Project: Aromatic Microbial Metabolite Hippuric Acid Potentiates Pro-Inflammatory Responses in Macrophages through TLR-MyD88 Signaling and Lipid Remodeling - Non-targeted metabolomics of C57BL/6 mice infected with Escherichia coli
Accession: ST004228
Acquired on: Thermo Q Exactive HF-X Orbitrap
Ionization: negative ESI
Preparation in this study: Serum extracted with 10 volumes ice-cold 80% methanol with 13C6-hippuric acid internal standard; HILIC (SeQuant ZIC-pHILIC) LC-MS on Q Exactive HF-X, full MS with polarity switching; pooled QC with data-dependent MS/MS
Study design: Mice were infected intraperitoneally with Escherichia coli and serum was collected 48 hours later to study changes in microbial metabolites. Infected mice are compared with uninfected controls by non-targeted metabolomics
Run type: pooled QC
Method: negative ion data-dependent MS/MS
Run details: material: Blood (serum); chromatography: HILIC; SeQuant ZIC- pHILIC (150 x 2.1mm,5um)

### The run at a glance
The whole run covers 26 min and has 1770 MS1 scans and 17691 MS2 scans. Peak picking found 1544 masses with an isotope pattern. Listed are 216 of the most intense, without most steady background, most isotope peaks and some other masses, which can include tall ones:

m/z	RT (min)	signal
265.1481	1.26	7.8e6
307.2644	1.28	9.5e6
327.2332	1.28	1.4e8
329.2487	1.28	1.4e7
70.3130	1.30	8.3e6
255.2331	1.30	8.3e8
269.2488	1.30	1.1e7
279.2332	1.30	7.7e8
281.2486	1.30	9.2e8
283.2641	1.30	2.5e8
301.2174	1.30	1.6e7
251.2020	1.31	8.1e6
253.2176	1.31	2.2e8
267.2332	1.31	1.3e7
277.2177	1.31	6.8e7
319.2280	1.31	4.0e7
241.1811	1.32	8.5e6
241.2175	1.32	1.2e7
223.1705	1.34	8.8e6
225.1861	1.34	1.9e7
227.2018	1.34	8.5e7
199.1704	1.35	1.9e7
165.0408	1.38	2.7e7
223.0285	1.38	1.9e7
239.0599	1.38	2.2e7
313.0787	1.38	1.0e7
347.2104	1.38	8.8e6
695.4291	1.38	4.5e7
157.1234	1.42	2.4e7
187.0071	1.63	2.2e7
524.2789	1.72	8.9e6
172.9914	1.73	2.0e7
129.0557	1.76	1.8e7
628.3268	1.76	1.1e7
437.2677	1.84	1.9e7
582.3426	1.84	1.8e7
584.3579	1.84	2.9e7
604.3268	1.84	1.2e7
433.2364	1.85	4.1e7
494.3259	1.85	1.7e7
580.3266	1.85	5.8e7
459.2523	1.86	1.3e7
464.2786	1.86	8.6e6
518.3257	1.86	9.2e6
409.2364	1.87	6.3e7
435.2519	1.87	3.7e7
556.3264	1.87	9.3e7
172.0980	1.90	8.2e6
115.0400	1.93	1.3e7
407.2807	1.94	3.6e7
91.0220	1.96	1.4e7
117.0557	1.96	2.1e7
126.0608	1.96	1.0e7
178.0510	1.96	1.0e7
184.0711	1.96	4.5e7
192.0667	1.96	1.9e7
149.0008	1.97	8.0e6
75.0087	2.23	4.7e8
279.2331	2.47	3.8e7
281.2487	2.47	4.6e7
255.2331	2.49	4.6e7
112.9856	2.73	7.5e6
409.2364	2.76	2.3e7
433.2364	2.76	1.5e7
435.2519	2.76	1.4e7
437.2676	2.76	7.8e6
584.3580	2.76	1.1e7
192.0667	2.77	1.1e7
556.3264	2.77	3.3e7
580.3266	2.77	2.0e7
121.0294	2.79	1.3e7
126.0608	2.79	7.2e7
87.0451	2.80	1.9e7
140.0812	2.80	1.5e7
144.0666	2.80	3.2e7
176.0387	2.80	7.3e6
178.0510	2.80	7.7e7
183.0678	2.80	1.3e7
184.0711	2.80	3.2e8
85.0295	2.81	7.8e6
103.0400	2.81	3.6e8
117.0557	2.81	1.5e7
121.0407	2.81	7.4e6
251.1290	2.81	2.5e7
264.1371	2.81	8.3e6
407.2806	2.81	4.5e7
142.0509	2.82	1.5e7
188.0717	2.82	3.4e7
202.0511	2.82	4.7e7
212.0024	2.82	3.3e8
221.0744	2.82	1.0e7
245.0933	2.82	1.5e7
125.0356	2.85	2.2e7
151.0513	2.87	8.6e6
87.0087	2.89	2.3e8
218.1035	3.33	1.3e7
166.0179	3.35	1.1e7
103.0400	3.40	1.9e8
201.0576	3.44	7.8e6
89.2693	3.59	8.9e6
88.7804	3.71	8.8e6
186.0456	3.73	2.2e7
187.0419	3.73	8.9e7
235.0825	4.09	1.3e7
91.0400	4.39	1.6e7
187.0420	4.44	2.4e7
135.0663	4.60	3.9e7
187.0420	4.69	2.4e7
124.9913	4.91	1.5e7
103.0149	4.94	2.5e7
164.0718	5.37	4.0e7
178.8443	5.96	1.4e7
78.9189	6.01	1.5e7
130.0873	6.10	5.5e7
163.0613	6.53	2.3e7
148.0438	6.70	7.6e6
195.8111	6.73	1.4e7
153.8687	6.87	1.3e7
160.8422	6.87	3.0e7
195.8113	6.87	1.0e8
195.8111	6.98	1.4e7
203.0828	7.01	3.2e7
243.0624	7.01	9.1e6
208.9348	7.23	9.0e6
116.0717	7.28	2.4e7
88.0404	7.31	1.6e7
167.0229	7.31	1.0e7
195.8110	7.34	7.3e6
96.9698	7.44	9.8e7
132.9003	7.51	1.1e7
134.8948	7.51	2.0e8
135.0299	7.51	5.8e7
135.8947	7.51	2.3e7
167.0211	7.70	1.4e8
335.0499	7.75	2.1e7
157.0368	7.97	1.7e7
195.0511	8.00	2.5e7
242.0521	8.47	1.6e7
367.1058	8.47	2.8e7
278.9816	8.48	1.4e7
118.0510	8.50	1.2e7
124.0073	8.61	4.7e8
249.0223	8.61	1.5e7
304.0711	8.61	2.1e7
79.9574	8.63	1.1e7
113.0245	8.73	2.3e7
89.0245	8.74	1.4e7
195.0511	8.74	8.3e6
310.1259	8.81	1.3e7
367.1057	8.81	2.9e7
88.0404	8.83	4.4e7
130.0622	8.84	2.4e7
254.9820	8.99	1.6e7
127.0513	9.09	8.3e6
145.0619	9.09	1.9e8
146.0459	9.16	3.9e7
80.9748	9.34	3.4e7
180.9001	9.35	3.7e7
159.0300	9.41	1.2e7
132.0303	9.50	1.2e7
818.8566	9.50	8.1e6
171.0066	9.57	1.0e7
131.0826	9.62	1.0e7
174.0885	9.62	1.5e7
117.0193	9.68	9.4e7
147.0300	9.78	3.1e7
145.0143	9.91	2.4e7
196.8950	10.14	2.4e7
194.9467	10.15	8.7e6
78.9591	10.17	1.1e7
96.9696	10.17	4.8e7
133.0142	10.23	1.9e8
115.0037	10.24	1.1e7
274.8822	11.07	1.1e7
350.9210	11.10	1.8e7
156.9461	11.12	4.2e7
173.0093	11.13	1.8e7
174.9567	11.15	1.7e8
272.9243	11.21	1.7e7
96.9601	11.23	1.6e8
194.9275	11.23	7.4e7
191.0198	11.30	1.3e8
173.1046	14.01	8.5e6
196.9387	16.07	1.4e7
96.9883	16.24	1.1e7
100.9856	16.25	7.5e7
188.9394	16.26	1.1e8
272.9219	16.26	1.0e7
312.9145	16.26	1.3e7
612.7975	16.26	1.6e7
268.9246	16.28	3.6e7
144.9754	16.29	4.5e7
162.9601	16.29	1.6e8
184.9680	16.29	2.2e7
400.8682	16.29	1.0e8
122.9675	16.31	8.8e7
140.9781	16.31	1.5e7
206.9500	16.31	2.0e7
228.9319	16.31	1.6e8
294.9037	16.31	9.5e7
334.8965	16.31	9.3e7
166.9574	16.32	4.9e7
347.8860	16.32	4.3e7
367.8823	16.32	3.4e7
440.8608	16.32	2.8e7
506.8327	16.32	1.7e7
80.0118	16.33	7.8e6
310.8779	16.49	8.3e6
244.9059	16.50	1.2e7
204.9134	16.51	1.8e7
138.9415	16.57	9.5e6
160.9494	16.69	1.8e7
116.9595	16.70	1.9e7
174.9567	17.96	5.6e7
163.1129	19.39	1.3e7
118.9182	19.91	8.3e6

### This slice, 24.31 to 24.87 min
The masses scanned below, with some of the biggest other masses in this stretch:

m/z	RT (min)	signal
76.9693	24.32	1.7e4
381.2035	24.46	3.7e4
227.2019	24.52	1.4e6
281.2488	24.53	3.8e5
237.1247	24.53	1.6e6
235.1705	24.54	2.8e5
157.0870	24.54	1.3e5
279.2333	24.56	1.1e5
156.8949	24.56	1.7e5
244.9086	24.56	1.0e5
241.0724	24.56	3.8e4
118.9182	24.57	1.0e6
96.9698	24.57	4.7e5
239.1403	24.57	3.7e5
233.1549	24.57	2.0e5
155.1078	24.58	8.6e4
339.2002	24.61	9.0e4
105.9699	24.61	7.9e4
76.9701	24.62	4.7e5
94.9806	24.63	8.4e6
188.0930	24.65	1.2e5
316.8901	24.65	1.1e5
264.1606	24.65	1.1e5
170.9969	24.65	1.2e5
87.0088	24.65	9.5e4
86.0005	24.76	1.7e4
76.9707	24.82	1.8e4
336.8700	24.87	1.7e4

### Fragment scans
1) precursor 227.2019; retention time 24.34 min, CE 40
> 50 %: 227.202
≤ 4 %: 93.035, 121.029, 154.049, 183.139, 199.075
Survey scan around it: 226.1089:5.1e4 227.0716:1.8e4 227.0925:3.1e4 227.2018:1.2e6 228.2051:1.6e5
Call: C14H27O2-; most likely C14H28O2 as [M-H]-. No structure assigned.

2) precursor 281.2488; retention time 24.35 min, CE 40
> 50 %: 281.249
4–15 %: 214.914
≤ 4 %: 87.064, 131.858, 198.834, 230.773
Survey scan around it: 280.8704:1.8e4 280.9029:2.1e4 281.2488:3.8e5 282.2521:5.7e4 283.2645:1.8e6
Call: Tentative composition C18H33O2-.

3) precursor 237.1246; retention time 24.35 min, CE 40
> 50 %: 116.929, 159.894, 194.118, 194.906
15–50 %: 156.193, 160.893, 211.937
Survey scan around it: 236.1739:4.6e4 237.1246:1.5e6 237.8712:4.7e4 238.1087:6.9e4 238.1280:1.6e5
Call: Tentative composition C12H17N2O3-. A better scan would help confirm this. Some main peaks are unassigned, so the spectrum may be mixed.

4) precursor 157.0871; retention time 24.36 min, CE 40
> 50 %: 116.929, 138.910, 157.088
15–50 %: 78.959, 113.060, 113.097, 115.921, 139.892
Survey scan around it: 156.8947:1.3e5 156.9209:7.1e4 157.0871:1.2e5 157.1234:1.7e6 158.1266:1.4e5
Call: C8H13O3-; most likely C8H14O3 as [M-H]-. No structure assigned. The spectrum may be mixed.

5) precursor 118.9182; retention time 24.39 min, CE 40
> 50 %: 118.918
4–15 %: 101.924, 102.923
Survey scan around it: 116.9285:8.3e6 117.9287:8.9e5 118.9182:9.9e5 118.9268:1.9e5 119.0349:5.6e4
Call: Reads as inorganic or metal-containing ion. A better scan would help confirm this. (p = 0.78)

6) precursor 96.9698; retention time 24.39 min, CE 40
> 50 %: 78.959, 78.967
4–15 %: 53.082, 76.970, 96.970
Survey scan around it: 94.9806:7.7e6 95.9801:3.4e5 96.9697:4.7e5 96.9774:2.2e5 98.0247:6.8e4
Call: Reads as inorganic or metal-containing ion. (p = 0.80)

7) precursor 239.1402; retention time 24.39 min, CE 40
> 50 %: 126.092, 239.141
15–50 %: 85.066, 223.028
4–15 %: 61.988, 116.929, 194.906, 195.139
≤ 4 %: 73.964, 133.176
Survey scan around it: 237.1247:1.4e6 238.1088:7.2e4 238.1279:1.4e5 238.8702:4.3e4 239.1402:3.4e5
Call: Tentative composition C12H19N2O3-. (p = 0.62).
Assigned peaks:
m/z 85.066 C5H9O-
m/z 126.092 C7H12NO-
m/z 239.141 C12H19N2O3- (precursor)

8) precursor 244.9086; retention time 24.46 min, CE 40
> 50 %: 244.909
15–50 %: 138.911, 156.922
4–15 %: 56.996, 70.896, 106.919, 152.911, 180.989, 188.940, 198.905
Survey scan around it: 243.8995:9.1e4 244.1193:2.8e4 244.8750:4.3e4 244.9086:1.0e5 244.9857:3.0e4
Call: Reads as inorganic or metal-containing ion. (p = 0.80)

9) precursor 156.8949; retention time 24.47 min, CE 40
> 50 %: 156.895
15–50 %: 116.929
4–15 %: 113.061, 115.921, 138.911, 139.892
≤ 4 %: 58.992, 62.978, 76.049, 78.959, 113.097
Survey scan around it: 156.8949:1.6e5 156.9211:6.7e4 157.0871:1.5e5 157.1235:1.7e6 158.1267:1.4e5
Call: Reads as inorganic or metal-containing ion. (p = 0.80) The spectrum may be mixed.

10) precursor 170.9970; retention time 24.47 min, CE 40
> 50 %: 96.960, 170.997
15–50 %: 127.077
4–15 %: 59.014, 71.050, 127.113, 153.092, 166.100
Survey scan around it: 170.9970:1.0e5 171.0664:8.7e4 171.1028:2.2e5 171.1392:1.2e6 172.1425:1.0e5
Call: The ion is C3H7O6S-. (p = 0.91).
Assigned peaks:
m/z 59.014 C2H3O2-
m/z 96.960 HO4S-
m/z 170.997 C3H7O6S- (precursor)

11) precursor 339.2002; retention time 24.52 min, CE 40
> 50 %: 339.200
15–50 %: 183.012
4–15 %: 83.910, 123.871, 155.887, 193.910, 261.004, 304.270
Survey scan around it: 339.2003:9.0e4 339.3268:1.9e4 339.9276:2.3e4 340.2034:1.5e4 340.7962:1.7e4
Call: Tentative formulas, best first: C19H31O3S- 0.09.

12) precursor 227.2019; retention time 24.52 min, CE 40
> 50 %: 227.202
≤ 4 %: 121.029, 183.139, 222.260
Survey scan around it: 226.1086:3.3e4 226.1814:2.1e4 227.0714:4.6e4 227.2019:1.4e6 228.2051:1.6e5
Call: C14H27O2-; most likely C14H28O2 as [M-H]-. No structure assigned.

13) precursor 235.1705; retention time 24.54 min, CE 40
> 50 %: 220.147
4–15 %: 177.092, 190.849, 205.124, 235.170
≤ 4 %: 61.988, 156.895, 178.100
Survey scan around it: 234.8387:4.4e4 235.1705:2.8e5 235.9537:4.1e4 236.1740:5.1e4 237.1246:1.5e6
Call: C15H23O2-; most likely C15H24O2 as [M-H]-. No structure assigned. (p = 1.00).
Structure candidates for C15H24O2 [M-H]-, most likely first:
2,6-di-tert-butyl-4-methoxyphenol, COc1cc(C(C)(C)C)c(O)c(C(C)(C)C)c1 (0.31)
2,5-Di-tert-butyl-4-methoxyphenol, COc1cc(C(C)(C)C)c(O)cc1C(C)(C)C (0.16)
none of these (0.53)
Assigned peaks:
m/z 177.092 C11H13O2-
m/z 205.124 C13H17O2-
m/z 220.147 C14H20O2-•
m/z 235.170 C15H23O2- (precursor)

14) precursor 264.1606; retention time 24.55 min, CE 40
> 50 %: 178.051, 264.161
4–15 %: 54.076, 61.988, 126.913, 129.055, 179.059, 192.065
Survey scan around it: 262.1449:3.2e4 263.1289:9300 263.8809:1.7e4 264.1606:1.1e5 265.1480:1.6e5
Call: The ion is C15H22NO3-. (p = 0.99).
Assigned peaks:
m/z 129.055 C6H9O3-
m/z 178.051 C9H8NO3-
m/z 179.059 C9H9NO3-•
m/z 264.161 C15H22NO3- (precursor)

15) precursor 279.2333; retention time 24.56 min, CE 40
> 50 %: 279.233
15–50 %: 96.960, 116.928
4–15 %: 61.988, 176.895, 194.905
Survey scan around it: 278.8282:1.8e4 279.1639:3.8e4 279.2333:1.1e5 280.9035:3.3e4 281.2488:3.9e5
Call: Tentative composition C18H31O2-.

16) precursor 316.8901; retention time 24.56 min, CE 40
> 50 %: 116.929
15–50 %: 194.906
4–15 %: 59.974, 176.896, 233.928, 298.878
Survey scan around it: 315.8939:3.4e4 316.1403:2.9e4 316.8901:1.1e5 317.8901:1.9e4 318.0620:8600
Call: Reads as inorganic or metal-containing ion. (p = 0.80)

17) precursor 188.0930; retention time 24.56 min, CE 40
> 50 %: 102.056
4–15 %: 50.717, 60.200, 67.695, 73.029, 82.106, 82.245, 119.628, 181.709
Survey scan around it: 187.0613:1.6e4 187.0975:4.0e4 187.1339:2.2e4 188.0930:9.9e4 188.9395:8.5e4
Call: The ion is C8H14NO4-. (p = 0.99).
Assigned peaks:
m/z 73.029 C3H5O2-
m/z 102.056 C4H8NO2-

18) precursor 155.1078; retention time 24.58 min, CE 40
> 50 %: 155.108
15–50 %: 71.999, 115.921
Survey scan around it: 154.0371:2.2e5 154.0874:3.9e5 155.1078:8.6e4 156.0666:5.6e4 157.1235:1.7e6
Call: The ion is C9H15O2-. A better scan would help confirm this. The spectrum may be mixed.

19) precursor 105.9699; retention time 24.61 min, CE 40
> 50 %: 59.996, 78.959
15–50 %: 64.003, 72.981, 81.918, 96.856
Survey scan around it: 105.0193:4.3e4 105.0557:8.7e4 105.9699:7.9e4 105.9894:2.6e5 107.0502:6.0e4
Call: Reads as inorganic or metal-containing ion. (p = 0.65) The spectrum may be mixed.

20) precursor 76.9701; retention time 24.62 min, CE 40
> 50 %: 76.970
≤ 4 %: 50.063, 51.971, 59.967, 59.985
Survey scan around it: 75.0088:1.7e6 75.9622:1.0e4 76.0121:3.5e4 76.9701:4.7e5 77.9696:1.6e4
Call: Reads as inorganic or metal-containing ion. (p = 0.65)

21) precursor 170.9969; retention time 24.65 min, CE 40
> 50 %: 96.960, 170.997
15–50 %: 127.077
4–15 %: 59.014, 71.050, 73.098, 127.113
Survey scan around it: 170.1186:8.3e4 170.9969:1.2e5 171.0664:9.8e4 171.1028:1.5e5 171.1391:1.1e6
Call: The ion is C3H7O6S-. (p = 0.91).
Assigned peaks:
m/z 59.014 C2H3O2-
m/z 96.960 HO4S-
m/z 170.997 C3H7O6S- (precursor)

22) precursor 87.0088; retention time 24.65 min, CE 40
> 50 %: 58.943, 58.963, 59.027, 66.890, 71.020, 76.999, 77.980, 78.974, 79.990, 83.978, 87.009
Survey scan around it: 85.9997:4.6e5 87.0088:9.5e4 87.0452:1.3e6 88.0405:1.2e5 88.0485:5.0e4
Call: Tentative composition C3H3O3-. The spectrum may be mixed.

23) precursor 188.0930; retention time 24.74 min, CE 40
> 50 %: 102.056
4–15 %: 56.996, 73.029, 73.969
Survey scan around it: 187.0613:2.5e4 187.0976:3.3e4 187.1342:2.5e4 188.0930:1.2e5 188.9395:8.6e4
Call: The ion is C8H14NO4-. (p = 1.00).
Assigned peaks:
m/z 73.029 C3H5O2-
m/z 102.056 C4H8NO2-

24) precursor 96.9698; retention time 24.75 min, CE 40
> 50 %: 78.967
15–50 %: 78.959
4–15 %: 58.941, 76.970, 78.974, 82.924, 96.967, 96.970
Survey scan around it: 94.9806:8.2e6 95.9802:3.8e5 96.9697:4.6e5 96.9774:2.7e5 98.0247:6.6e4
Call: Reads as inorganic or metal-containing ion. (p = 0.80)

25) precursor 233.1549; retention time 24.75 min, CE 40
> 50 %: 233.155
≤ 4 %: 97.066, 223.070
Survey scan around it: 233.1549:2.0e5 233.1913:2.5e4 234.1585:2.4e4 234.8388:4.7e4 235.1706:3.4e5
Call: Tentative composition C15H21O2-. A better scan would help confirm this. (p = 0.90).
Assigned peaks:
m/z 97.066 C6H9O-
m/z 233.155 C15H21O2- (precursor)

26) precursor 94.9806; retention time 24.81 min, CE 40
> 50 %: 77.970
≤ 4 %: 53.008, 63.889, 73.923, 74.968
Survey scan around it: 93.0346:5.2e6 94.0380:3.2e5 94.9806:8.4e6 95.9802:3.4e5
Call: Reads as inorganic or metal-containing ion. (p = 0.65)

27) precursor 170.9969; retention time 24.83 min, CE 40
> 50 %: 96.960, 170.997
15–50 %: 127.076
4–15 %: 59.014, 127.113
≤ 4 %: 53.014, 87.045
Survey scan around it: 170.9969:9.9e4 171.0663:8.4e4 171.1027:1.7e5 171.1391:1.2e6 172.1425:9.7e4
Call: The ion is C3H7O6S-. (p = 0.97).
Assigned peaks:
m/z 59.014 C2H3O2-
m/z 96.960 HO4S-
m/z 170.997 C3H7O6S- (precursor)

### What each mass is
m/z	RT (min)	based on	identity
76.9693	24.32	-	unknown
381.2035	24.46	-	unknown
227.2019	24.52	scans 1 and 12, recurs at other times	probably C14H28O2 [M-H]- (perhaps background, or a peak's tail)
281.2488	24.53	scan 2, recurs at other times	tentatively C18H33O2- (perhaps background, or a peak's tail)
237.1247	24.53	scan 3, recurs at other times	tentatively C12H17N2O3- (the spectrum may be mixed) (perhaps background, or a peak's tail)
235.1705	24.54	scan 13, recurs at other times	probably C15H24O2 [M-H]- (perhaps background, or a peak's tail)
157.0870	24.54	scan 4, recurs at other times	probably C8H14O3 [M-H]- (the spectrum may be mixed) (perhaps background, or a peak's tail)
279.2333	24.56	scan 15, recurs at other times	tentatively C18H31O2- (perhaps background, or a peak's tail)
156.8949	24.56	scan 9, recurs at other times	probably an inorganic or metal-containing ion (perhaps background, or a peak's tail)
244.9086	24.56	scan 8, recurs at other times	probably an inorganic or metal-containing ion (perhaps background, or a peak's tail)
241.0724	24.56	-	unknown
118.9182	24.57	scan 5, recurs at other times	probably an inorganic or metal-containing ion (perhaps background, or a peak's tail)
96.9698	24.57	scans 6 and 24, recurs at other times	probably an inorganic or metal-containing ion (perhaps background, or a peak's tail)
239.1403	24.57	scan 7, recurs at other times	tentatively C12H19N2O3- (perhaps background, or a peak's tail)
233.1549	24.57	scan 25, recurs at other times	tentatively C15H21O2- (perhaps background, or a peak's tail)
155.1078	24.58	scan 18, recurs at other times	probably C9H15O2- (the spectrum may be mixed) (perhaps background, or a peak's tail)
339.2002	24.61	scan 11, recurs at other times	unknown (perhaps background, or a peak's tail)
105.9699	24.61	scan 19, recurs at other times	probably an inorganic or metal-containing ion (perhaps background, or a peak's tail)
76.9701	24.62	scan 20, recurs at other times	probably an inorganic or metal-containing ion (perhaps background, or a peak's tail)
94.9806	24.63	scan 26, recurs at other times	probably an inorganic or metal-containing ion (perhaps background, or a peak's tail)
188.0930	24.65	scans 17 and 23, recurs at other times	C8H14NO4- (perhaps background, or a peak's tail)
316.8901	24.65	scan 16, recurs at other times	probably an inorganic or metal-containing ion (perhaps background, or a peak's tail)
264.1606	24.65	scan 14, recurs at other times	C15H22NO3- (perhaps background, or a peak's tail)
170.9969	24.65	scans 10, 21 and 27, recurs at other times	C3H7O6S- (perhaps background, or a peak's tail)
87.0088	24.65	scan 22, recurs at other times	tentatively C3H3O3- (the spectrum may be mixed) (perhaps background, or a peak's tail)
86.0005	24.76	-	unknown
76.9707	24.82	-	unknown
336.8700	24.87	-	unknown